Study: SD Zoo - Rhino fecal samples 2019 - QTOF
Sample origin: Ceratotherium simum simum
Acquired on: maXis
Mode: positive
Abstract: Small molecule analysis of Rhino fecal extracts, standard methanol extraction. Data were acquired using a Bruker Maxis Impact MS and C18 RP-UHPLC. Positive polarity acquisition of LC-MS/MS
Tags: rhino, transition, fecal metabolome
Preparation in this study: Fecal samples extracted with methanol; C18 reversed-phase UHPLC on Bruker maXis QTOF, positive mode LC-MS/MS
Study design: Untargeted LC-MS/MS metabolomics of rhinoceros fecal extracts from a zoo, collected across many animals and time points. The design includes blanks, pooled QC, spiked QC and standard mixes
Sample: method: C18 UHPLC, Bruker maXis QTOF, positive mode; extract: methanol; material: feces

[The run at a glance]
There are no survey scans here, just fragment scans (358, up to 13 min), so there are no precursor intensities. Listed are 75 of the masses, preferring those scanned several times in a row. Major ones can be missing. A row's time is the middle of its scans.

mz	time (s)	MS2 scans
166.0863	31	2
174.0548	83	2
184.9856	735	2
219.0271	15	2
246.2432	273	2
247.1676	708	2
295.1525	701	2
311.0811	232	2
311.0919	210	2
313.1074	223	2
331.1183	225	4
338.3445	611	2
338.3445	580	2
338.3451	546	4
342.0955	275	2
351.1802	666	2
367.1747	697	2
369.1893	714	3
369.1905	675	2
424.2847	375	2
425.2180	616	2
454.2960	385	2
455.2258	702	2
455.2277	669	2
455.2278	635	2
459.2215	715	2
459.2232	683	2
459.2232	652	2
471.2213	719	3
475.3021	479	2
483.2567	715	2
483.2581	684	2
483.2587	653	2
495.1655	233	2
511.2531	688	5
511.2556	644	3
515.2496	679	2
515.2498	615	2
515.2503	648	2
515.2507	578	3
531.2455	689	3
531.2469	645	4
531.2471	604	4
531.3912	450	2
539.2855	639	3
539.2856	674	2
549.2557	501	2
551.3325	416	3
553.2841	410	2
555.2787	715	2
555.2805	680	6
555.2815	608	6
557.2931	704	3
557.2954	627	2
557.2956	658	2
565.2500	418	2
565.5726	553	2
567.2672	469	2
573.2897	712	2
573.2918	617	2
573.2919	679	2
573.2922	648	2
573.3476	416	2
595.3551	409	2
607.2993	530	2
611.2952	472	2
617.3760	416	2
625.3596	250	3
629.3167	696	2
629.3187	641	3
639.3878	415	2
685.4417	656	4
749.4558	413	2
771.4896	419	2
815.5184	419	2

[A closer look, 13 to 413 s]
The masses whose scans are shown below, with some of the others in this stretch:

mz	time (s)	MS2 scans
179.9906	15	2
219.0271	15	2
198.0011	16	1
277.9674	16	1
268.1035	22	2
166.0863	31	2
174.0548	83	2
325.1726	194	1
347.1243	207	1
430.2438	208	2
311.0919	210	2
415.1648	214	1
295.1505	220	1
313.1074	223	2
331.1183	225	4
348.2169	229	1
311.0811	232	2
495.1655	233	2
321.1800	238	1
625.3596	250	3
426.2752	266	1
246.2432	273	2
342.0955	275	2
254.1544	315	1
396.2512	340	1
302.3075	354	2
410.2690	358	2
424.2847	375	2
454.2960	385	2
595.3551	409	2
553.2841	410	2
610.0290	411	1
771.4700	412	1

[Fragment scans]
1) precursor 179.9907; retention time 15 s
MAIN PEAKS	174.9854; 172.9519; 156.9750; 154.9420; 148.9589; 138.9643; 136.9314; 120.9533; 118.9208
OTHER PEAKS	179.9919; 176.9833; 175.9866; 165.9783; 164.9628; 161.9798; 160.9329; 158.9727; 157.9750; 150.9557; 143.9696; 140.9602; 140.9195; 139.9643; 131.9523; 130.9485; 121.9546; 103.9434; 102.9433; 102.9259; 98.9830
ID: Likely inorganic or metal-containing ion.

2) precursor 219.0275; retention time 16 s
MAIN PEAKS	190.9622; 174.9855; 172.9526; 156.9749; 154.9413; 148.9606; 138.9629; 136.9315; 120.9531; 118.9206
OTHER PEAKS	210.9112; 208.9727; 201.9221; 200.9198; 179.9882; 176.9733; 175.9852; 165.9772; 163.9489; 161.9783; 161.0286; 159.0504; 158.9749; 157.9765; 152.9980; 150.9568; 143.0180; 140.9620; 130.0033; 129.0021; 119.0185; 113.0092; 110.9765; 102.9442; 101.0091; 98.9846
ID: Likely inorganic or metal-containing ion.

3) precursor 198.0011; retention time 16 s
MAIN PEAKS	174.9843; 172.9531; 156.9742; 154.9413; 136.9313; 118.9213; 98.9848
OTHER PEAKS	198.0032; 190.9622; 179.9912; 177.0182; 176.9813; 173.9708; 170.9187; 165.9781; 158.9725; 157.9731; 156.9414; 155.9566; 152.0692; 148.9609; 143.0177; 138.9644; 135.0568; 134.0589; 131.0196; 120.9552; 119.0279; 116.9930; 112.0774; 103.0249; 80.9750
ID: Likely inorganic or metal-containing ion.

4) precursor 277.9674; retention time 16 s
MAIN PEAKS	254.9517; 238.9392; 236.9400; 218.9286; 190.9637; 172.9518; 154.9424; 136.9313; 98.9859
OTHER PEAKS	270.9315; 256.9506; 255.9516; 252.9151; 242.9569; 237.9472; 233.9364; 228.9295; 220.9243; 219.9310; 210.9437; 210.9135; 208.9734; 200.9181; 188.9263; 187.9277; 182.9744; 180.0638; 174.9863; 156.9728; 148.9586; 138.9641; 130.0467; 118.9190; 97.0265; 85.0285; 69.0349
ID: Likely inorganic or metal-containing ion.

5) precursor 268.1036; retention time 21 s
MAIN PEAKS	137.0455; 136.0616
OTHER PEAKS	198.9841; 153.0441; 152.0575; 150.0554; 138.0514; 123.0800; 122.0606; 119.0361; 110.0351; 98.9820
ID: [M+H]+ of C10H13N5O4; best candidate, uncertain: Adenosine, Nc1ncnc2c1ncn2C1OC(CO)C(O)C1O.
Peak formulas, by exact mass:
119.0361 C5H3N4+
136.0616 C5H6N5+
150.0554 C8H8NO2+
152.0575 C5H6N5O+
Ranked candidates for C10H13N5O4 [M+H]+:
Adenosine, Nc1ncnc2c1ncn2C1OC(CO)C(O)C1O 0.65
2'-Deoxyguanosine, N=c1nc(O)c2ncn(C3CC(O)C(CO)O3)c2[nH]1 0.03
not listed 0.32

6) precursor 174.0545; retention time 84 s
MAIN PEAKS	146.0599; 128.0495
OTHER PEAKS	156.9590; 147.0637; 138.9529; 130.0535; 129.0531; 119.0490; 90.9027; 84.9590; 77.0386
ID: [M+H]+ of C10H7NO2; best candidate, uncertain: 2-quinolinecarboxylic acid, O=C(O)c1ccc2ccccc2n1.
Peak formulas, by exact mass:
128.0495 C9H6N+
146.0599 C9H8NO+
Ranked candidates for C10H7NO2 [M+H]+:
2-quinolinecarboxylic acid, O=C(O)c1ccc2ccccc2n1 0.64
not listed 0.36

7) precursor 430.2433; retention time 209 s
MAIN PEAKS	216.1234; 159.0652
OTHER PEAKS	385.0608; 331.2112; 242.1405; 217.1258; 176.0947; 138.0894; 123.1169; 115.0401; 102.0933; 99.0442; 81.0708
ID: Likely COC(=O)CCC(=O)OCCN1C(C)(C)CC(OC(=O)CCC(=O)OC)CC1(C)C (C21H35NO8, [M+H]+). Class: Carboxylic acids and derivatives.
Peak formulas, by exact mass:
81.0708 C6H9+
99.0442 C5H7O2+
115.0401 C5H7O3+ (piece *C(=O)CCC(=O)OC)
123.1169 C9H15+
159.0652 C7H11O4+ (piece *CCOC(=O)CCC(=O)OC)
216.1234 C10H18NO4+
242.1405 C12H20NO4+
331.2112 C17H31O6+
Ranked candidates for C21H35NO8 [M+H]+:
COC(=O)CCC(=O)OCCN1C(C)(C)CC(OC(=O)CCC(=O)OC)CC1(C)C 0.78
not listed 0.22

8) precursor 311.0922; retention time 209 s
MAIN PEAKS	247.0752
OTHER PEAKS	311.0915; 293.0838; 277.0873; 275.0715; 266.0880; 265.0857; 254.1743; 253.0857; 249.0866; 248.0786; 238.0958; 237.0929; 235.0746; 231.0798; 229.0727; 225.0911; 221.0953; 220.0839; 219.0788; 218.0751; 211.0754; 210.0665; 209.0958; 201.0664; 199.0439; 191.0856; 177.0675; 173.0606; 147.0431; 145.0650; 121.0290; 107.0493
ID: Ion C18H15O5+, likely [M+H]+ of C18H14O5; structure open.
Peak formulas, by exact mass:
107.0493 C7H7O+
121.0290 C7H5O2+
145.0650 C10H9O+
191.0856 C15H11+
211.0754 C14H11O2+
221.0953 C16H13O+
231.0798 C17H11O+
237.0929 C16H13O2+
247.0752 C17H11O2+
253.0857 C16H13O3+
265.0857 C17H13O3+
275.0715 C18H11O3+
311.0915 precursor

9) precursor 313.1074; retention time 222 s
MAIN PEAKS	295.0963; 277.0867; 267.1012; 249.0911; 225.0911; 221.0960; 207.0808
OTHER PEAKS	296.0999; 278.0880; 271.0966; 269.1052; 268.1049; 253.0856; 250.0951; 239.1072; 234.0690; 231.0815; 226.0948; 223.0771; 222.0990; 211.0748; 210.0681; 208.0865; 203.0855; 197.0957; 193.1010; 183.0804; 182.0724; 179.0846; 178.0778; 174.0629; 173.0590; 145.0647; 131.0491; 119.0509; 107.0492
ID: Ion C18H17O5+, likely [M+H]+ of C18H16O5; structure open.
Peak formulas, by exact mass:
107.0492 C7H7O+
145.0647 C10H9O+
173.0590 C11H9O2+
193.1010 C15H13+
197.0957 C14H13O+
203.0855 C16H11+
207.0808 C15H11O+
211.0748 C14H11O2+
221.0960 C16H13O+
225.0911 C15H13O2+
231.0815 C17H11O+
239.1072 C16H15O2+
249.0911 C17H13O2+
253.0856 C16H13O3+
267.1012 C17H15O3+
271.0966 C16H15O4+
277.0867 C18H13O3+
295.0963 C18H15O4+

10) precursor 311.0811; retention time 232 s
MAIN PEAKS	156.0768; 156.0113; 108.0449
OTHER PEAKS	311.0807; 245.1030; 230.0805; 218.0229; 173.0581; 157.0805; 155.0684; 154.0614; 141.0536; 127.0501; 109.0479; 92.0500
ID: Likely Sulfadimethoxine, COc1cc(NS(=O)(=O)c2ccc(N)cc2)nc(OC)n1 (C12H14N4O4S, [M+H]+). Class: Benzene and substituted derivatives.
Peak formulas, by exact mass:
92.0500 C6H6N+ (piece *c1ccc(N)cc1)
108.0449 C6H6NO+
154.0614 C6H8N3O2+ (piece *Nc1cc(OC)nc(OC)n1)
156.0113 C6H6NO2S+ (piece *S(=O)(=O)c1ccc(N)cc1)
156.0768 C6H10N3O2+ (piece *Nc1cc(OC)nc(OC)n1)
218.0229 C6H8N3O4S+ (piece *S(=O)(=O)Nc1cc(OC)nc(OC)n1)
245.1030 C12H13N4O2+
311.0807 precursor
Ranked candidates for C12H14N4O4S [M+H]+:
Sulfadimethoxine, COc1cc(NS(=O)(=O)c2ccc(N)cc2)nc(OC)n1 0.79
sulphamoprine, COc1cc(OC)nc(NS(=O)(=O)c2ccc(N)cc2)n1 0.09
Sulfadoxine, COc1ncnc(NS(=O)(=O)c2ccc(N)cc2)c1OC 0.05
not listed 0.07

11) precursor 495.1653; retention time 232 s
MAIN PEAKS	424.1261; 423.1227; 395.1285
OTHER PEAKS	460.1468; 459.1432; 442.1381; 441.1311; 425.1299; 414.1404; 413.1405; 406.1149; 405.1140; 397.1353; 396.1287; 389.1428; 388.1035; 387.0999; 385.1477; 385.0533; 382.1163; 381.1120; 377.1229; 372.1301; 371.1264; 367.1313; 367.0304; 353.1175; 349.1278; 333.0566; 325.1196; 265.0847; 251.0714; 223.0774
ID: Tentative composition C27H27O9+.
Peak formulas, by exact mass:
251.0714 C16H11O3+
367.1313 C25H19O3+
371.1264 C24H19O4+
381.1120 C25H17O4+
395.1285 C26H19O4+
405.1140 C27H17O4+
413.1405 C26H21O5+
423.1227 C27H19O5+
441.1311 C27H21O6+
459.1432 C27H23O7+

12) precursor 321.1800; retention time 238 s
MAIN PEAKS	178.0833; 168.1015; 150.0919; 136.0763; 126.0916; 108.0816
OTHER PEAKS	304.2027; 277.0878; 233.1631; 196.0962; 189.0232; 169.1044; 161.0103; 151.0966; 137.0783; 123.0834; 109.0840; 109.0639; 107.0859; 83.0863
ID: Ion C17H25N2O4+, likely [M+H]+ of C17H24N2O4; structure open.
Peak formulas, by exact mass:
83.0863 C6H11+
107.0859 C8H11+
108.0816 C7H10N+
109.0639 C7H9O+
126.0916 C7H12NO+
136.0763 C8H10NO+
150.0919 C9H12NO+
168.1015 C9H14NO2+
196.0962 C10H14NO3+

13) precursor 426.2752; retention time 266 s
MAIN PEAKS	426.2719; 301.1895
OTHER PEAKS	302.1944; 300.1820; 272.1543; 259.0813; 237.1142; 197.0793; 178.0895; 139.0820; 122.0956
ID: Tentative composition C25H36N3O3+.
Peak formulas, by exact mass:
122.0956 C8H12N+
301.1895 C18H25N2O2+
426.2719 precursor

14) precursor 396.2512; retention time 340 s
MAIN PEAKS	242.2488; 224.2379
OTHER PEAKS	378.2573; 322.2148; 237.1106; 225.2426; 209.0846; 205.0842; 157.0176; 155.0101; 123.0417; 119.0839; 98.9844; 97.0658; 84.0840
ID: Ion C18H39NO6P+, likely [M+H]+ of C18H38NO6P; structure open.
Peak formulas, by exact mass:
97.0658 C6H9O+
155.0101 C3H8O5P+
224.2379 C15H30N+
242.2488 C15H32NO+

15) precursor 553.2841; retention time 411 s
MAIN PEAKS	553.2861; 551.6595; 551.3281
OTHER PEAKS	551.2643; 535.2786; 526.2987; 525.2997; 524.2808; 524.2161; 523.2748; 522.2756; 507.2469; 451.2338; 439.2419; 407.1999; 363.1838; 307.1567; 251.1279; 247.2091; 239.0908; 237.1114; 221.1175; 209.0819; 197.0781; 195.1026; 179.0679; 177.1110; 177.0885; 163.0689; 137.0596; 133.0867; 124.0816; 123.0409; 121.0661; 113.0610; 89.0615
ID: Precursor loses CH2O to 523.2748. Small ions: 133.0867 C6H13O3+, 113.0610 C6H9O2+. Possible markers: 133.0867 (polyethylene glycol unit).

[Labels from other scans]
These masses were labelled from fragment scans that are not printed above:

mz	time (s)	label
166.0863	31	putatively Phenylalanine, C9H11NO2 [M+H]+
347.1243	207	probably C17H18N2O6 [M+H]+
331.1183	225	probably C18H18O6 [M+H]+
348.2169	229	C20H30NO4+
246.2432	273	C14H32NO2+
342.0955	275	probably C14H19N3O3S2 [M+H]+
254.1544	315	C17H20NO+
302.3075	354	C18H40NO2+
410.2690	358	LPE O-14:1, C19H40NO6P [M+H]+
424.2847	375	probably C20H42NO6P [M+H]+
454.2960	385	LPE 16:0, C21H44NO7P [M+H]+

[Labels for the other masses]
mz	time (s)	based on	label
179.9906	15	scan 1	probably an inorganic or metal-containing ion
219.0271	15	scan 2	probably an inorganic or metal-containing ion
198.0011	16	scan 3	probably an inorganic or metal-containing ion
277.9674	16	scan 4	probably an inorganic or metal-containing ion
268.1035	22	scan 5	tentatively Adenosine, C10H13N5O4 [M+H]+
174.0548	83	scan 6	tentatively 2-quinolinecarboxylic acid, C10H7NO2 [M+H]+
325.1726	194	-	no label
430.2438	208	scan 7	likely COC(=O)CCC(=O)OCCN1C(C)(C)CC(OC(=O)CCC(=O)OC)CC1(C)C, C21H35NO8 [M+H]+, usually a lab contaminant
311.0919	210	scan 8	probably C18H14O5 [M+H]+
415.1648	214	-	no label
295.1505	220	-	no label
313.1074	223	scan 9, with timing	probably [M+H-H2O]+ of the molecule that gives 331.1183 (C18H18O6)
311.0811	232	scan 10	likely Sulfadimethoxine, C12H14N4O4S [M+H]+, often an added standard
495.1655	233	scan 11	tentatively C27H27O9+
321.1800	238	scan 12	probably C17H24N2O4 [M+H]+
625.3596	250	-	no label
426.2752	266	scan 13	tentatively C25H36N3O3+
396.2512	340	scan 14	probably C18H38NO6P [M+H]+
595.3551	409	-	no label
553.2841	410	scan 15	no label
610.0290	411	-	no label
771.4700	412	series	probably an ethoxylated polymer, in a series 44.026 Da apart in neutral mass

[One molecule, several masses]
- At 225 s, 2 masses probably come from one molecule, C18H18O6: 331.1183 [M+H]+ and 313.1074 [M+H-H2O]+.